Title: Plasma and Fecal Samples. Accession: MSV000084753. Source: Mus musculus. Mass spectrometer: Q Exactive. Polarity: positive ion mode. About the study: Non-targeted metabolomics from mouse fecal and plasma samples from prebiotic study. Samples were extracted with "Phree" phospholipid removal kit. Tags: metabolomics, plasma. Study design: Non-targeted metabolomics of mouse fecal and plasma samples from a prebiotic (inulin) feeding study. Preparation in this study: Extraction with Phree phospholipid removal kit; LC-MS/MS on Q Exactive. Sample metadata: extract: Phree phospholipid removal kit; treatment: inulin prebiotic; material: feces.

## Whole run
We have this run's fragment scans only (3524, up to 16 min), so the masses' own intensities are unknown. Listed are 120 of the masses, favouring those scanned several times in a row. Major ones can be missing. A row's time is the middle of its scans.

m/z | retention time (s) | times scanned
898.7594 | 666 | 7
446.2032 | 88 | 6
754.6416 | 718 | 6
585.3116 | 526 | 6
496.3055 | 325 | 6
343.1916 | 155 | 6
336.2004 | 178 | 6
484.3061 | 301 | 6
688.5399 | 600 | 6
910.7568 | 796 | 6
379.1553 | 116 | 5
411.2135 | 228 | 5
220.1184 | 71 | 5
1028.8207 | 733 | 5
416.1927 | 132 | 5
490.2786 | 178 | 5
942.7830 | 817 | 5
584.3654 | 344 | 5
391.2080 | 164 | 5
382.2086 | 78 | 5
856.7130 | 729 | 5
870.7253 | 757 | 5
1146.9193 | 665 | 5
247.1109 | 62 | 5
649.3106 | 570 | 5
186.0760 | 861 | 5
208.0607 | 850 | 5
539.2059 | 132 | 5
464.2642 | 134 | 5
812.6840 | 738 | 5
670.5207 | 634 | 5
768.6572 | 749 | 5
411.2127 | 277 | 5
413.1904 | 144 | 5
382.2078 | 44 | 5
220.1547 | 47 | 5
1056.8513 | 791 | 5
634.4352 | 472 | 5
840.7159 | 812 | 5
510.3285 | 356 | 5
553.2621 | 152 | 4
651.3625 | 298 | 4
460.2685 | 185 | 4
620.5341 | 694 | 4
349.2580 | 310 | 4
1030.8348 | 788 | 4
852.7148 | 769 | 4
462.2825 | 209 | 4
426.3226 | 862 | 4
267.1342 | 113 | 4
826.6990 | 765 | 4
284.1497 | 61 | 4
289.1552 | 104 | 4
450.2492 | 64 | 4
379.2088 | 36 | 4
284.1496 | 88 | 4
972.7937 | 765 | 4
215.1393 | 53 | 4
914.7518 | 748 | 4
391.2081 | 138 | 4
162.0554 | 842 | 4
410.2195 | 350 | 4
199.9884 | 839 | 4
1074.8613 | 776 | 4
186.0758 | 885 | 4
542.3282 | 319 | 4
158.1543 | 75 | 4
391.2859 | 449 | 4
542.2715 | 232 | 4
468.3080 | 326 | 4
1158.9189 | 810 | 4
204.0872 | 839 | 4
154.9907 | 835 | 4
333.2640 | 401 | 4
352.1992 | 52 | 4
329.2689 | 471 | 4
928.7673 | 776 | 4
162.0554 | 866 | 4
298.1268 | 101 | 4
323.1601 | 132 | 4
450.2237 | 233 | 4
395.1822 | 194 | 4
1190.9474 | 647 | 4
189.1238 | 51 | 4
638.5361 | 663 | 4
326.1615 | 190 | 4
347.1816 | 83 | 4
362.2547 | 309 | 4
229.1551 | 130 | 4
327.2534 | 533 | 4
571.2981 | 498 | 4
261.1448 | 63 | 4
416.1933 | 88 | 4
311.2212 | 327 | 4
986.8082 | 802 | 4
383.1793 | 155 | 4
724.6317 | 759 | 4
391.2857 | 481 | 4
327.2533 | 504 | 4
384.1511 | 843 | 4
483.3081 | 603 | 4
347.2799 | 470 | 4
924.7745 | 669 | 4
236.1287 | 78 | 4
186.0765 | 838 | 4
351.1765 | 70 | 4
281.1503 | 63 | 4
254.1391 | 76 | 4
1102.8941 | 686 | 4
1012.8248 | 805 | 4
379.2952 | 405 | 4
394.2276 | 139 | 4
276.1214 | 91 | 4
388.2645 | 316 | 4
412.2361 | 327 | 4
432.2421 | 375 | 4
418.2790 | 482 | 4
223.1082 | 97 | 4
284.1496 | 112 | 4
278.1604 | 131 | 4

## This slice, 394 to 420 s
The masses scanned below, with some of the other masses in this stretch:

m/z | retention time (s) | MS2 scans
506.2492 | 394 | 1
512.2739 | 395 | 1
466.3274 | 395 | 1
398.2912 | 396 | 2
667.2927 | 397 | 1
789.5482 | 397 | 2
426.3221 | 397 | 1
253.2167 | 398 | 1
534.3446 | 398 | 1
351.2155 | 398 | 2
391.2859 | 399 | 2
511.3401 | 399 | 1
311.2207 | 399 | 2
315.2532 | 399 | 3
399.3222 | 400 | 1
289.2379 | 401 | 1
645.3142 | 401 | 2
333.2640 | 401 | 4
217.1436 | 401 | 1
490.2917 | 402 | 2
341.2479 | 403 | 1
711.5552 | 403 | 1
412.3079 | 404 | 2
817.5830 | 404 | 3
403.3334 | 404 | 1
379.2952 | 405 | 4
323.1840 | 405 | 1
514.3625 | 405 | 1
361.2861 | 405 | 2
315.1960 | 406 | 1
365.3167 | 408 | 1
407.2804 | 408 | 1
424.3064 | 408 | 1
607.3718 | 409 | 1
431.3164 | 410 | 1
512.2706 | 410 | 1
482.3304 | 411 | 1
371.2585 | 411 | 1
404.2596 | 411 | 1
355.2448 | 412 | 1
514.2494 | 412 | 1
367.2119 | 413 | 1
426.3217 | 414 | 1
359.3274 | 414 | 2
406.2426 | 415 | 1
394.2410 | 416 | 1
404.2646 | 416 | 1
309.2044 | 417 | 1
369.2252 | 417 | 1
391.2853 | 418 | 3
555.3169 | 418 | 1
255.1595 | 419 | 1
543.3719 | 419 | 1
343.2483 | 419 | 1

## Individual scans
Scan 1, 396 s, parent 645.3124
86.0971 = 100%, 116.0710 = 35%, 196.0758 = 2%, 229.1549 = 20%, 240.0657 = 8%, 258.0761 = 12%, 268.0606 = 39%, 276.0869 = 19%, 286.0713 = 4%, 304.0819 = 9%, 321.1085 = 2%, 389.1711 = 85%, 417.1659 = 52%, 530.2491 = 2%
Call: Small ions: 116.0710 C5H10NO2+, 86.0971 C5H12N+.

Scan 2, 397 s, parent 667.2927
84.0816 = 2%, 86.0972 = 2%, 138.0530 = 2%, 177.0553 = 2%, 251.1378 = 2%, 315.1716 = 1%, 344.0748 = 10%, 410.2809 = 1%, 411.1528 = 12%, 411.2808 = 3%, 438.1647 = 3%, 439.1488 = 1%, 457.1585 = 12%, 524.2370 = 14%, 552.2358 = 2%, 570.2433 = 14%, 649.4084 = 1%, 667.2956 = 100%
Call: Ion formula probably C33H42F2N4NaO7+.
Peak assignments:
- 667.2956: C33H42F2N4NaO7+ (precursor)
- 570.2433: C30H34F2N3O6+ loss of C3H8NNaO
- 251.1378: C11H20N2NaO3+
- 138.0530: C5H9NNaO2+
- 86.0972: C5H12N+
- 84.0816: C5H10N+

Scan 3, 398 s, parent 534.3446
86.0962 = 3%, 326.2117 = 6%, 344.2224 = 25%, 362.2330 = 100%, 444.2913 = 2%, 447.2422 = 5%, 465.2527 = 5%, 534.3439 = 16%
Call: Unknown.

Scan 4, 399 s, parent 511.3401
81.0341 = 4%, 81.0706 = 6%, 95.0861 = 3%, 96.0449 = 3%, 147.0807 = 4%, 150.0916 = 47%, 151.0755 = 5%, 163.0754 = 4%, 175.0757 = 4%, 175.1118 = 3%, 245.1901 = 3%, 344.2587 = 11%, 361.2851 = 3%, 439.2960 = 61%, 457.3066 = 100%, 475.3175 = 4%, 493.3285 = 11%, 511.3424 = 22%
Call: Ion C27H47N2O7+, likely [M+H]+ of C27H46N2O7; structure open. Class: Fatty Acyls.
Peak assignments:
- 511.3424: C27H47N2O7+ (precursor)
- 493.3285: C27H45N2O6+ loss of H2O
- 457.3066: C27H41N2O4+ loss of 3 H2O
- 439.2960: C27H39N2O3+
- 344.2587: C22H34NO2+ loss of C5H13NO5
- 151.0755: C9H11O2+
- 150.0916: C9H12NO+
- 81.0706: C6H9+

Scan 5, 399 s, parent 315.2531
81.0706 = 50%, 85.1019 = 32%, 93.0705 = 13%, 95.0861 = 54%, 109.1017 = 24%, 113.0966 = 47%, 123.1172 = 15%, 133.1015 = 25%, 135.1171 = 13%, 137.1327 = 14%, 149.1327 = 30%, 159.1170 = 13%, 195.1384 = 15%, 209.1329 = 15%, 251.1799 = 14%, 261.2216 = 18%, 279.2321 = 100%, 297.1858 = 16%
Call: Ion C18H35O4+, likely [M+H]+ of C18H34O4; structure open. Class: Fatty Acyls.
Peak assignments:
- 279.2321: C18H31O2+ loss of 2 H2O
- 261.2216: C18H29O+ loss of 3 H2O
- 159.1170: C12H15+
- 149.1327: C11H17+
- 137.1327: C10H17+ loss of C8H18O4
- 135.1171: C10H15+
- 133.1015: C10H13+
- 123.1172: C9H15+ loss of C9H20O4
- 113.0966: C7H13O+
- 109.1017: C8H13+
- 95.0861: C7H11+
- 93.0705: C7H9+
- 85.1019: C6H13+
- 81.0706: C6H9+

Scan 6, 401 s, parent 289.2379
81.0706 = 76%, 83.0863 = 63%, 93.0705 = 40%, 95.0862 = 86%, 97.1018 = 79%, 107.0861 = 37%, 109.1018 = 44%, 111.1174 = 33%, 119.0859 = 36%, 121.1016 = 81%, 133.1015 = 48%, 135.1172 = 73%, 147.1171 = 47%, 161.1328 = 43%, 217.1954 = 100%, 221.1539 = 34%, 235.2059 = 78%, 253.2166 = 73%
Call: Ion C16H33O4+, likely [M+H]+ of C16H32O4; structure open.
Structure candidates for C16H32O4 [M+H]+, most likely first:
- 13% 10,16-dihydroxyhexadecanoic acid, O=C(O)CCCCCCCCC(O)CCCCCCO
- 5% 9,16-dihydroxy-palmitic acid, O=C(O)CCCCCCCC(O)CCCCCCCO
- 3% 11,16-dihydroxyhexadecanoic acid, O=C(O)CCCCCCCCCC(O)CCCCCO
- 79% none of these
Peak assignments:
- 253.2166: C16H29O2+ loss of 2 H2O
- 235.2059: C16H27O+ loss of 3 H2O
- 217.1954: C16H25+
- 147.1171: C11H15+
- 135.1172: C10H15+
- 133.1015: C10H13+
- 121.1016: C9H13+
- 119.0859: C9H11+
- 111.1174: C8H15+ loss of C8H18O4
- 109.1018: C8H13+
- 107.0861: C8H11+
- 97.1018: C7H13+ loss of C9H20O4
- 95.0862: C7H11+
- 93.0705: C7H9+
- 83.0863: C6H11+
- 81.0706: C6H9+

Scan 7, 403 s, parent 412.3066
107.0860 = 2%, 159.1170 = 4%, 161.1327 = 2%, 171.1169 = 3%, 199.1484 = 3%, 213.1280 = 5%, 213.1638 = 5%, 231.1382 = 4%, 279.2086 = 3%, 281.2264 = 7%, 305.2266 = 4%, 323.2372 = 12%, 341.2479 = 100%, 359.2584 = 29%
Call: [M+NH4]+ of C23H38O5; best candidate, uncertain: Norcholic acid, CC(CC(=O)O)C1CCC2C3C(O)CC4CC(O)CCC4(C)C3CC(O)C12C. Class: Steroids and steroid derivatives.
Structure candidates for C23H38O5 [M+NH4]+, most likely first:
- 53% Norcholic acid, CC(CC(=O)O)C1CCC2C3C(O)CC4CC(O)CCC4(C)C3CC(O)C12C
- 8% CC(CCC(=O)O)C1CCC2C1C(O)CC1C2C(O)CC2CC(O)CCC21C
- 5% CC(CCC(=O)O)C1CCC2C3C(O)CC4CC(O)CCC4C3CC(O)C12C
- 4% Noravicholic acid, CC(CC(=O)O)C1C(O)CC2C3C(O)CC4CC(O)CCC4(C)C3CCC21C
- 4% CC(CCC(=O)O)C1C(O)CC2C1CCC1C2C(O)CC2CC(O)CCC21C
- 26% none of these
Peak assignments:
- 359.2584: C23H35O3+ loss of 2 H2O + NH3
- 341.2479: C23H33O2+
- 323.2372: C23H31O+
- 281.2264: C21H29+
- 213.1638: C16H21+
- 213.1280: C15H17O+
- 159.1170: C12H15+

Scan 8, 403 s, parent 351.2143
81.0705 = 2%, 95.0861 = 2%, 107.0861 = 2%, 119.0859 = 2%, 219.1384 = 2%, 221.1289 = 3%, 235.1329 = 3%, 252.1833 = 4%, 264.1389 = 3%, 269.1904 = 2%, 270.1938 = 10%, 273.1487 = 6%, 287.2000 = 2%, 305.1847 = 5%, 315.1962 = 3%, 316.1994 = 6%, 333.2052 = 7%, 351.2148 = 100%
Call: Composition C18H32NaO5+; not identified further. Another ion of the same compound would help confirm this.

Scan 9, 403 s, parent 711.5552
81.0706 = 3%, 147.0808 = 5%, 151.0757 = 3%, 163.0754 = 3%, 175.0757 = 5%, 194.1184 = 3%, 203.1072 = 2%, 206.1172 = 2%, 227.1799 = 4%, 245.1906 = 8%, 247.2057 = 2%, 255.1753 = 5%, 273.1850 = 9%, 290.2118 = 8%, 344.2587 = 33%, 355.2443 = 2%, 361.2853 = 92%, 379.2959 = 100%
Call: Ranked ion formulas (unconfirmed): C40H75N2O8+ 0.11.

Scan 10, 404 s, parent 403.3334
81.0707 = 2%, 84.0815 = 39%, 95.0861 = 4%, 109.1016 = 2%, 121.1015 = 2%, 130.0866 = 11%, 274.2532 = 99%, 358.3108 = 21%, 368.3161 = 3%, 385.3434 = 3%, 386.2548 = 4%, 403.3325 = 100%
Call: Ranked ion formulas (unconfirmed): C25H43N2O2+ 0.32. Small ions: 130.0866 C6H12NO2+, 84.0815 C5H10N+.

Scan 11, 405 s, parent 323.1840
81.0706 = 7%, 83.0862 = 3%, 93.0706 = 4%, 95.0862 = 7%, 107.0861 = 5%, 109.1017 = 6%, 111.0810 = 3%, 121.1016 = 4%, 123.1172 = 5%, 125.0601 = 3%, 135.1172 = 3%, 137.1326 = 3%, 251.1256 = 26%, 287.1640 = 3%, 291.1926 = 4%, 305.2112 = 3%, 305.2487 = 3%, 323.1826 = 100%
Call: Ion C16H28NaO5+, likely [M+Na]+ of C16H28O5; structure open. Another ion of the same compound would help confirm this.
Peak assignments:
- 323.1826: C16H28NaO5+ (precursor)
- 251.1256: C12H20NaO4+ loss of C4H8O
- 137.1326: C10H17+ loss of C6H11NaO5
- 135.1172: C10H15+ loss of C6H13NaO5
- 125.0601: C7H9O2+ loss of C9H19NaO3
- 123.1172: C9H15+
- 121.1016: C9H13+
- 111.0810: C7H11O+
- 109.1017: C8H13+
- 107.0861: C8H11+
- 95.0862: C7H11+
- 93.0706: C7H9+
- 83.0862: C6H11+
- 81.0706: C6H9+

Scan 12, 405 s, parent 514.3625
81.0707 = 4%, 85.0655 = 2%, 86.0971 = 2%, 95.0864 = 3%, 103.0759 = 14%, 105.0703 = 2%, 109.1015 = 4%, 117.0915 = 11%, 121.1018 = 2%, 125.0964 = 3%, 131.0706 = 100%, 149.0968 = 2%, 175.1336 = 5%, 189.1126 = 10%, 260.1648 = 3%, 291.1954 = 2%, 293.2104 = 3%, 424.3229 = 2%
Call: Ion C24H52NO10+, likely [M+NH4]+ of C24H48O10; structure open.
Structure candidates for C24H48O10 [M+NH4]+, most likely first:
- 12% CC(O)COC(C)COC(C)COC(C)COC(C)COC(C)COC(C)COC(C)C(=O)O (in silico)
- 7% CC(O)COC(C)COC(C)COC(C)C(=O)OC(C)COC(C)COC(C)COC(C)CO
- 5% CC(O)COC(C)COC(C)COC(C)COC(C)COC(C)COC(C)COCCC(=O)O
- 76% none of these
Peak assignments:
- 189.1126: C9H17O4+
- 175.1336: C9H19O3+
- 131.0706: C6H11O3+
- 117.0915: C6H13O2+
- 103.0759: C5H11O2+

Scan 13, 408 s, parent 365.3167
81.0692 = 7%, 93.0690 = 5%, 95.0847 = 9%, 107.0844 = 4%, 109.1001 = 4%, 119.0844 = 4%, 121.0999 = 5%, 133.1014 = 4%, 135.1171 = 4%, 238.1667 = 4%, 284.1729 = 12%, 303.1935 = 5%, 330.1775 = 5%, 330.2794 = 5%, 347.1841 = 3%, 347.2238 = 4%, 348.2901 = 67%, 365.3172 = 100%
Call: Composition C22H41N2O2+; not identified further. Another ion of the same compound would help confirm this.
Peak assignments:
- 365.3172: C22H41N2O2+ (precursor)
- 348.2901: C22H38NO2+ loss of NH3
- 330.2794: C22H36NO+ loss of H2O + NH3
- 135.1171: C10H15+
- 133.1014: C10H13+
- 81.0692: C6H9+

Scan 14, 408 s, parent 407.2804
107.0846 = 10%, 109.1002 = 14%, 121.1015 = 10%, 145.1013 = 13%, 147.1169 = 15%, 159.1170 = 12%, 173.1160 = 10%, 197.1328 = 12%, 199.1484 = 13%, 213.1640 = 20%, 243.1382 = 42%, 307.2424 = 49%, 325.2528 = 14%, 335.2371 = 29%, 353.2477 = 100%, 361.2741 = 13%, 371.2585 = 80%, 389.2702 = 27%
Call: Level 2: 3-alpha-7-beta-12-keto | C24H38O5 | [M+H]+ | CC(CCC(=O)O)C1CCC2C3C(O)CC4CC(O)CCC4(C)C3CC(=O)C12C.
Peak assignments:
- 389.2702: C24H37O4+ loss of H2O
- 371.2585: C24H35O3+ loss of 2 H2O
- 353.2477: C24H33O2+ loss of 3 H2O
- 335.2371: C24H31O+
- 325.2528: C23H33O+
- 307.2424: C23H31+
- 213.1640: C16H21+ loss of C8H18O5
- 199.1484: C15H19+
- 197.1328: C15H17+
- 159.1170: C12H15+
- 147.1169: C11H15+
- 145.1013: C11H13+
- 121.1015: C9H13+

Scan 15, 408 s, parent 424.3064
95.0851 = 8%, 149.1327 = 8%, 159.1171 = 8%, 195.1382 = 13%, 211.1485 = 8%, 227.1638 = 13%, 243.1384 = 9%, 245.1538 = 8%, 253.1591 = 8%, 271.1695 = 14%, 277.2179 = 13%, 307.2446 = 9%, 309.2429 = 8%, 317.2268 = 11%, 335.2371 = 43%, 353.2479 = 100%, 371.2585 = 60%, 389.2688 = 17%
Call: Appears at about the same time as scan 14, and together they fit one molecule, C24H38O5, as [M+H]+ there and [M+NH4]+ here. From this scan alone: Likely CC(CCC(=O)O)C1CCC2C3C(=O)C(O)C4CC(O)CCC4(C)C3CCC12C or a close isomer (C24H38O5, [M+NH4]+). Class: Steroids and steroid derivatives.
Structure candidates for C24H38O5 [M+NH4]+, most likely first:
- 14% CC(CCC(=O)O)C1CCC2C3C(=O)C(O)C4CC(O)CCC4(C)C3CCC12C
- 86% none of these
Peak assignments:
- 389.2688: C24H37O4+ loss of H2O + NH3
- 371.2585: C24H35O3+ loss of 2 H2O + NH3
- 353.2479: C24H33O2+
- 335.2371: C24H31O+
- 309.2429: C19H33O3+ loss of C5H9NO2
- 277.2179: C18H29O2+ loss of C6H13NO3
- 227.1638: C13H23O3+ loss of C11H19NO2
- 211.1485: C16H19+
- 195.1382: C12H19O2+
- 159.1171: C12H15+
- 149.1327: C11H17+
- 95.0851: C7H11+

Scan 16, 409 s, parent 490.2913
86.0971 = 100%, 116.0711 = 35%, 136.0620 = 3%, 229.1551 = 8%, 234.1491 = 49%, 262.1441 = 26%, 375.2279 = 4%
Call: Ion C26H40N3O6+, likely [M+H]+ of C26H39N3O6; structure open.
Peak assignments:
- 262.1441: C15H20NO3+
- 234.1491: C14H20NO2+
- 229.1551: C11H21N2O3+
- 116.0711: C5H10NO2+
- 86.0971: C5H12N+

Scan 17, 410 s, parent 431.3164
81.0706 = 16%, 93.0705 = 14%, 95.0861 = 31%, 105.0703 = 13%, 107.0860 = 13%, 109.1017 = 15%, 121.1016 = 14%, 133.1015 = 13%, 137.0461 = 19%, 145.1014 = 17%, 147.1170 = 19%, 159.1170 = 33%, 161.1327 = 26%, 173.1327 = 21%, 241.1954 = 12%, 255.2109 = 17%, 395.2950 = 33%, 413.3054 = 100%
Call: Composition C27H43O4+; not identified further.
Peak assignments:
- 413.3054: C27H41O3+ loss of H2O
- 395.2950: C27H39O2+ loss of 2 H2O
- 255.2109: C19H27+ loss of C8H16O4
- 241.1954: C18H25+ loss of C9H18O4
- 173.1327: C13H17+
- 161.1327: C12H17+
- 159.1170: C12H15+
- 147.1170: C11H15+
- 145.1014: C11H13+
- 133.1015: C10H13+
- 121.1016: C9H13+
- 109.1017: C8H13+
- 107.0860: C8H11+
- 105.0703: C8H9+
- 95.0861: C7H11+
- 93.0705: C7H9+
- 81.0706: C6H9+

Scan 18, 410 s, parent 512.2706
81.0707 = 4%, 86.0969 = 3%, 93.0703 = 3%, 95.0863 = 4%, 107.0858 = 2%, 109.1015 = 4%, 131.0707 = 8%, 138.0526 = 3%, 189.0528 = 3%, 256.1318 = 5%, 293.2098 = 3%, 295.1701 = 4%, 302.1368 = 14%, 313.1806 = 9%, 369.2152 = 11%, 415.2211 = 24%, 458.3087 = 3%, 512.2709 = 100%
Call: Small ions: 131.0707 C6H11O3+, 109.1015 C8H13+, 107.0858 C8H11+, 95.0863 C7H11+, 93.0703 C7H9+, 86.0969 C5H12N+, 81.0707 C6H9+.

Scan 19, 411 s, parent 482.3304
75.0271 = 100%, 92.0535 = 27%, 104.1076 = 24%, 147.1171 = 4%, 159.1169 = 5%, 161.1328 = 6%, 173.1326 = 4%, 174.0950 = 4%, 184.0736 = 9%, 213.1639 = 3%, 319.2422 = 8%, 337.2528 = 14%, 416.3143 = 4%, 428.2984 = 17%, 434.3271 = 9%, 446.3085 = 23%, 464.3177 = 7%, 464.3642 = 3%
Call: [M+H]+ of C27H47NO4S; best candidate, uncertain: CSCCNC(=O)CCC(C)C1CCC2C3C(O)C(O)C4CC(O)CCC4(C)C3CCC12C.
Structure candidates for C27H47NO4S [M+H]+, most likely first:
- 57% CSCCNC(=O)CCC(C)C1CCC2C3C(O)C(O)C4CC(O)CCC4(C)C3CCC12C
- 17% CSCCNC(=O)CCC(C)C1CCC2C3C(O)CC4CC(O)CCC4(C)C3CC(O)C12C
- 26% none of these
Peak assignments:
- 446.3085: C27H44NO2S+ loss of 2 H2O
- 434.3271: C26H44NO4+ loss of CH4S
- 428.2984: C27H42NOS+ loss of 3 H2O
- 337.2528: C24H33O+
- 319.2422: C24H31+
- 174.0950: C8H16NOS+
- 173.1326: C13H17+
- 161.1328: C12H17+
- 159.1169: C12H15+
- 104.1076: C5H14NO+
- 92.0535: C3H10NS+
- 75.0271: C3H7S+

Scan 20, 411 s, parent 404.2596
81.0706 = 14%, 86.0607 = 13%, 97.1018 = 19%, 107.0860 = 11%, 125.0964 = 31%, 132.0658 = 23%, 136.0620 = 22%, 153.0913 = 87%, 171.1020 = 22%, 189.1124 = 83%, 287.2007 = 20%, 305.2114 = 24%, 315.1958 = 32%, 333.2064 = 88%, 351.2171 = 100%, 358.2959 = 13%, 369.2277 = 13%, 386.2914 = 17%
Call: Small ions: 132.0658 C5H10NO3+, 125.0964 C8H13O+, 107.0860 C8H11+, 97.1018 C7H13+, 86.0607 C4H8NO+, 81.0706 C6H9+.

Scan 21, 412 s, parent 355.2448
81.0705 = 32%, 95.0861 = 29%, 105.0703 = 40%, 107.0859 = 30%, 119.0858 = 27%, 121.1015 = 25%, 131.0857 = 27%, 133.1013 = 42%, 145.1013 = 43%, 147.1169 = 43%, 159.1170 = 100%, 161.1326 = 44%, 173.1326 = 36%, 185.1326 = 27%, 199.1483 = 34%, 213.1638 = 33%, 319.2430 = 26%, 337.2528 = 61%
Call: Small ions: 173.1326 C13H17+, 161.1326 C12H17+, 159.1170 C12H15+, 147.1169 C11H15+, 145.1013 C11H13+, 133.1013 C10H13+, 131.0857 C10H11+, 121.1015 C9H13+, 119.0858 C9H11+, 107.0859 C8H11+, 105.0703 C8H9+, 95.0861 C7H11+, 81.0705 C6H9+.

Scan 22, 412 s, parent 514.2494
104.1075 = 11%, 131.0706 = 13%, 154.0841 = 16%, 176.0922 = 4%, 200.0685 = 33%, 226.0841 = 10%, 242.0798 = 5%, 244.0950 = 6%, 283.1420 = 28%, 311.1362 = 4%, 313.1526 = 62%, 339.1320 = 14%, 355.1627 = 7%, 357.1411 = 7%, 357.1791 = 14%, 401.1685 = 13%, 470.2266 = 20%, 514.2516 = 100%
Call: Small ions: 131.0706 C6H11O3+, 104.1075 C5H14NO+.

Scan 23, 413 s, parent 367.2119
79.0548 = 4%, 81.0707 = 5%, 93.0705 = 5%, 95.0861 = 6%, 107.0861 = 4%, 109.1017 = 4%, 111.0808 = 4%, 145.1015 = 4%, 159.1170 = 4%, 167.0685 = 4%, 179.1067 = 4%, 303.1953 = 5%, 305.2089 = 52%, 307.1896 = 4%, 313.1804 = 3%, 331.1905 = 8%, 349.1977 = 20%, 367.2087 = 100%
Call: Precursor loses 2 H2O to 331.1905. Small ions: 159.1170 C12H15+, 145.1015 C11H13+, 111.0808 C7H11O+, 109.1017 C8H13+, 107.0861 C8H11+, 95.0861 C7H11+, 93.0705 C7H9+, 81.0707 C6H9+, 79.0548 C6H7+.

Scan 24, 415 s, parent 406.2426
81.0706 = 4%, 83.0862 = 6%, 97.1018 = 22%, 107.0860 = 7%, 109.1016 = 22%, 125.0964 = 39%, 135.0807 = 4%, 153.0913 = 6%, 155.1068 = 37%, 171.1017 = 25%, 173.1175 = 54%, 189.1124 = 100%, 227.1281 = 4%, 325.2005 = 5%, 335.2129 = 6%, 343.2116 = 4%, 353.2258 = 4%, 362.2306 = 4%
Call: Ion C19H36NO8+, likely [M+NH4]+ of C19H32O8; structure open. This scan alone may not settle the call.
Structure candidates for C19H32O8 [M+NH4]+, most likely first:
- 16% 9-(8-carboxyoctanoyloxymethoxy)-9-oxononanoic acid, O=C(O)CCCCCCCC(=O)OCOC(=O)CCCCCCCC(=O)O
- 3% O=C(O)CCCCCCCC(=O)OC(CCCCCCCC(=O)O)C(=O)O (in silico)
- 81% none of these
Peak assignments:
- 343.2116: C18H31O6+ loss of CH5NO2
- 325.2005: C18H29O5+
- 227.1281: C12H19O4+ loss of C7H17NO4
- 189.1124: C9H17O4+
- 173.1175: C9H17O3+
- 171.1017: C9H15O3+
- 155.1068: C9H15O2+
- 153.0913: C9H13O2+
- 125.0964: C8H13O+
- 109.1016: C8H13+
- 107.0860: C8H11+
- 97.1018: C7H13+
- 83.0862: C6H11+
- 81.0706: C6H9+

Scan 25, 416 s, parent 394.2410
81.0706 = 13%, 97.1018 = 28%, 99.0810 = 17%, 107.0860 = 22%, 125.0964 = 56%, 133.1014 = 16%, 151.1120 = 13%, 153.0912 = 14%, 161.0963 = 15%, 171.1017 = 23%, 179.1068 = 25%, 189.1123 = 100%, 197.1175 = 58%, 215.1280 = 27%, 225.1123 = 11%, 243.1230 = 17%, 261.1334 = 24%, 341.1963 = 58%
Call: Small ions: 133.1014 C10H13+, 125.0964 C8H13O+, 107.0860 C8H11+, 99.0810 C6H11O+, 97.1018 C7H13+, 81.0706 C6H9+.

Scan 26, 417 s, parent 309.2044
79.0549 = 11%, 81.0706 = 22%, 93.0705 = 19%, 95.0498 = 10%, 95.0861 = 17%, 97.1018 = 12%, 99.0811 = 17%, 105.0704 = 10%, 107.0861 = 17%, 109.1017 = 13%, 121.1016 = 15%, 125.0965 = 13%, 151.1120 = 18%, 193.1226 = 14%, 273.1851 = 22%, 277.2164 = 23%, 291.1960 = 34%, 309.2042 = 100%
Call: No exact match. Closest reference: FA 18:3;O2 ([M+H-H2O]+ 293.2111), shifted by +15.9949 (+O). Ion formula C18H29O4+. The scaffold is a hypothesis.
Peak assignments:
- 309.2042: C18H29O4+ (precursor)
- 291.1960: C18H27O3+ loss of H2O
- 193.1226: C12H17O2+ loss of C6H12O2
- 151.1120: C10H15O+ loss of C8H14O3
- 125.0965: C8H13O+ loss of C10H16O3
- 121.1016: C9H13+ loss of C9H16O4
- 109.1017: C8H13+
- 107.0861: C8H11+
- 105.0704: C8H9+
- 99.0811: C6H11O+
- 97.1018: C7H13+
- 95.0861: C7H11+
- 95.0498: C6H7O+
- 93.0705: C7H9+
- 81.0706: C6H9+
- 79.0549: C6H7+

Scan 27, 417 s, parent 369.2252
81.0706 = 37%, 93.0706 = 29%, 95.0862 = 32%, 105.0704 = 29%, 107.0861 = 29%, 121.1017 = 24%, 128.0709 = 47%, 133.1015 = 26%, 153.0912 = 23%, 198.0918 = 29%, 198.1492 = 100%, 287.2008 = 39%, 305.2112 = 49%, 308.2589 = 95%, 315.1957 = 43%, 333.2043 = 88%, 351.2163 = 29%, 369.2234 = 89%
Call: Precursor loses H2O to 351.2163, 2 H2O to 333.2043. Small ions: 133.1015 C10H13+, 128.0709 C6H10NO2+, 121.1017 C9H13+, 107.0861 C8H11+, 105.0704 C8H9+, 95.0862 C7H11+, 93.0706 C7H9+, 81.0706 C6H9+.

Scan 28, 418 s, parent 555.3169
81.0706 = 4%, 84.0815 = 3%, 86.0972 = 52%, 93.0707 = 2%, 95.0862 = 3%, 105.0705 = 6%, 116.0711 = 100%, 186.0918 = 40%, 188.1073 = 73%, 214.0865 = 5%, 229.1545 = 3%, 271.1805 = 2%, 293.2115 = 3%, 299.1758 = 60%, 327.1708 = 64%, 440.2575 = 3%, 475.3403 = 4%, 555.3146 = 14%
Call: Small ions: 116.0711 C5H10NO2+, 105.0705 C8H9+, 86.0972 C5H12N+.

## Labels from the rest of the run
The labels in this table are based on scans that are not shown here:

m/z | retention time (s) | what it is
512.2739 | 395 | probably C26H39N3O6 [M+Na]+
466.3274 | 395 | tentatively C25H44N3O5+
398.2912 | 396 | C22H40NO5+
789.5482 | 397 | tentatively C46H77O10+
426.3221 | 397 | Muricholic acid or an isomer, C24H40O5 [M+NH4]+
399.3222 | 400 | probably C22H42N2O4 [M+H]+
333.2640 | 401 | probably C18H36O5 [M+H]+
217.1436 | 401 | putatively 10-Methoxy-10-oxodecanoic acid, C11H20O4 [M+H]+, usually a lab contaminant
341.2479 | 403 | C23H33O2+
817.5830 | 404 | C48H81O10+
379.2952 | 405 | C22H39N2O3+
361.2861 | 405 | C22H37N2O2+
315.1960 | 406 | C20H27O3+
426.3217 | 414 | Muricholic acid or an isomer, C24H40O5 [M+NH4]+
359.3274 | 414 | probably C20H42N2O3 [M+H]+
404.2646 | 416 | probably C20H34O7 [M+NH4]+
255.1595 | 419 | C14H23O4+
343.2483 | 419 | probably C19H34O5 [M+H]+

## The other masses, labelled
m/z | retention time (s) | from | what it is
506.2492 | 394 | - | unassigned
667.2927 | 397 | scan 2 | tentatively C33H42F2N4NaO7+
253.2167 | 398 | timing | probably [M+H-2H2O]+ of the molecule that gives 289.2379 (C16H32O4)
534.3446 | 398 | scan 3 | unassigned
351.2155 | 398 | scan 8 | probably C18H32NaO5+
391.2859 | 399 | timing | probably [M+H-H2O]+ of the molecule that gives 426.3221 (Muricholic acid or an isomer)
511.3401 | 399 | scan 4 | probably C27H46N2O7 [M+H]+
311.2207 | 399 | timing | probably [M+Na]+ of the molecule that gives 289.2379 (C16H32O4)
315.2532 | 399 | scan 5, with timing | probably [M+H-H2O]+ of the molecule that gives 333.2640 (C18H36O5)
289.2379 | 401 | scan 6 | probably C16H32O4 [M+H]+
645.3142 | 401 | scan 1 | unassigned
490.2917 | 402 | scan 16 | probably C26H39N3O6 [M+H]+
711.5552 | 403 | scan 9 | unassigned
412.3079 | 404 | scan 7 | tentatively Norcholic acid, C23H38O5 [M+NH4]+
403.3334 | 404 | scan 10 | unassigned
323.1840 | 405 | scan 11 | probably C16H28O5 [M+Na]+
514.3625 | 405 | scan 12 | probably C24H48O10 [M+NH4]+
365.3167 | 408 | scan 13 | probably C22H41N2O2+
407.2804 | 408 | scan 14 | putatively 3-alpha-7-beta-12-keto, C24H38O5 [M+H]+
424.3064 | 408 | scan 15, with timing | likely CC(CCC(=O)O)C1CCC2C3C(=O)C(O)C4CC(O)CCC4(C)C3CCC12C or an isomer, C24H38O5 [M+NH4]+, though it may just be [M+NH4]+ of the molecule that gives 407.2804 (putatively 3-alpha-7-beta-12-keto)
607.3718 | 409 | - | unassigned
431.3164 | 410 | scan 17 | C27H43O4+
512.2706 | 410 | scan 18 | unassigned
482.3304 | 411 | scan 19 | tentatively CSCCNC(=O)CCC(C)C1CCC2C3C(O)C(O)C4CC(O)CCC4(C)C3CCC12C, C27H47NO4S [M+H]+
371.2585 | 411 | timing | probably [M+H-2H2O]+ of the molecule that gives 407.2804 (putatively 3-alpha-7-beta-12-keto)
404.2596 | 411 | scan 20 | unassigned
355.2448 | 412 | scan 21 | unassigned
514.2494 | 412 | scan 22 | unassigned
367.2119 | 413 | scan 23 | unassigned
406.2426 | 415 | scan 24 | probably C19H32O8 [M+NH4]+
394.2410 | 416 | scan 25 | unassigned
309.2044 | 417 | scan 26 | C18H29O4+
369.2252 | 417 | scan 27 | unassigned
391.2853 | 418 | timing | probably [M+H-H2O]+ of the molecule that gives 426.3217 (Muricholic acid or an isomer)
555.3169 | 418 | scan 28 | unassigned
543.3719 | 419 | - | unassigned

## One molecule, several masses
- At 397 s, 2 masses probably come from one molecule, Muricholic acid or an isomer (C24H40O5): 426.3221 [M+NH4]+ and 391.2859 [M+H-H2O]+.
- At 401 s, 3 masses probably come from one molecule, C16H32O4: 289.2379 [M+H]+, 311.2207 [M+Na]+ and 253.2167 [M+H-2H2O]+.
- At 401 s, 2 masses probably come from one molecule, C18H36O5: 333.2640 [M+H]+ and 315.2532 [M+H-H2O]+.
- At 408 s, 2 masses probably come from one molecule, putatively 3-alpha-7-beta-12-keto (C24H38O5): 407.2804 [M+H]+ and 371.2585 [M+H-2H2O]+.
- At 414 s, 2 masses probably come from one molecule, Muricholic acid or an isomer (C24H40O5): 426.3217 [M+NH4]+ and 391.2853 [M+H-H2O]+.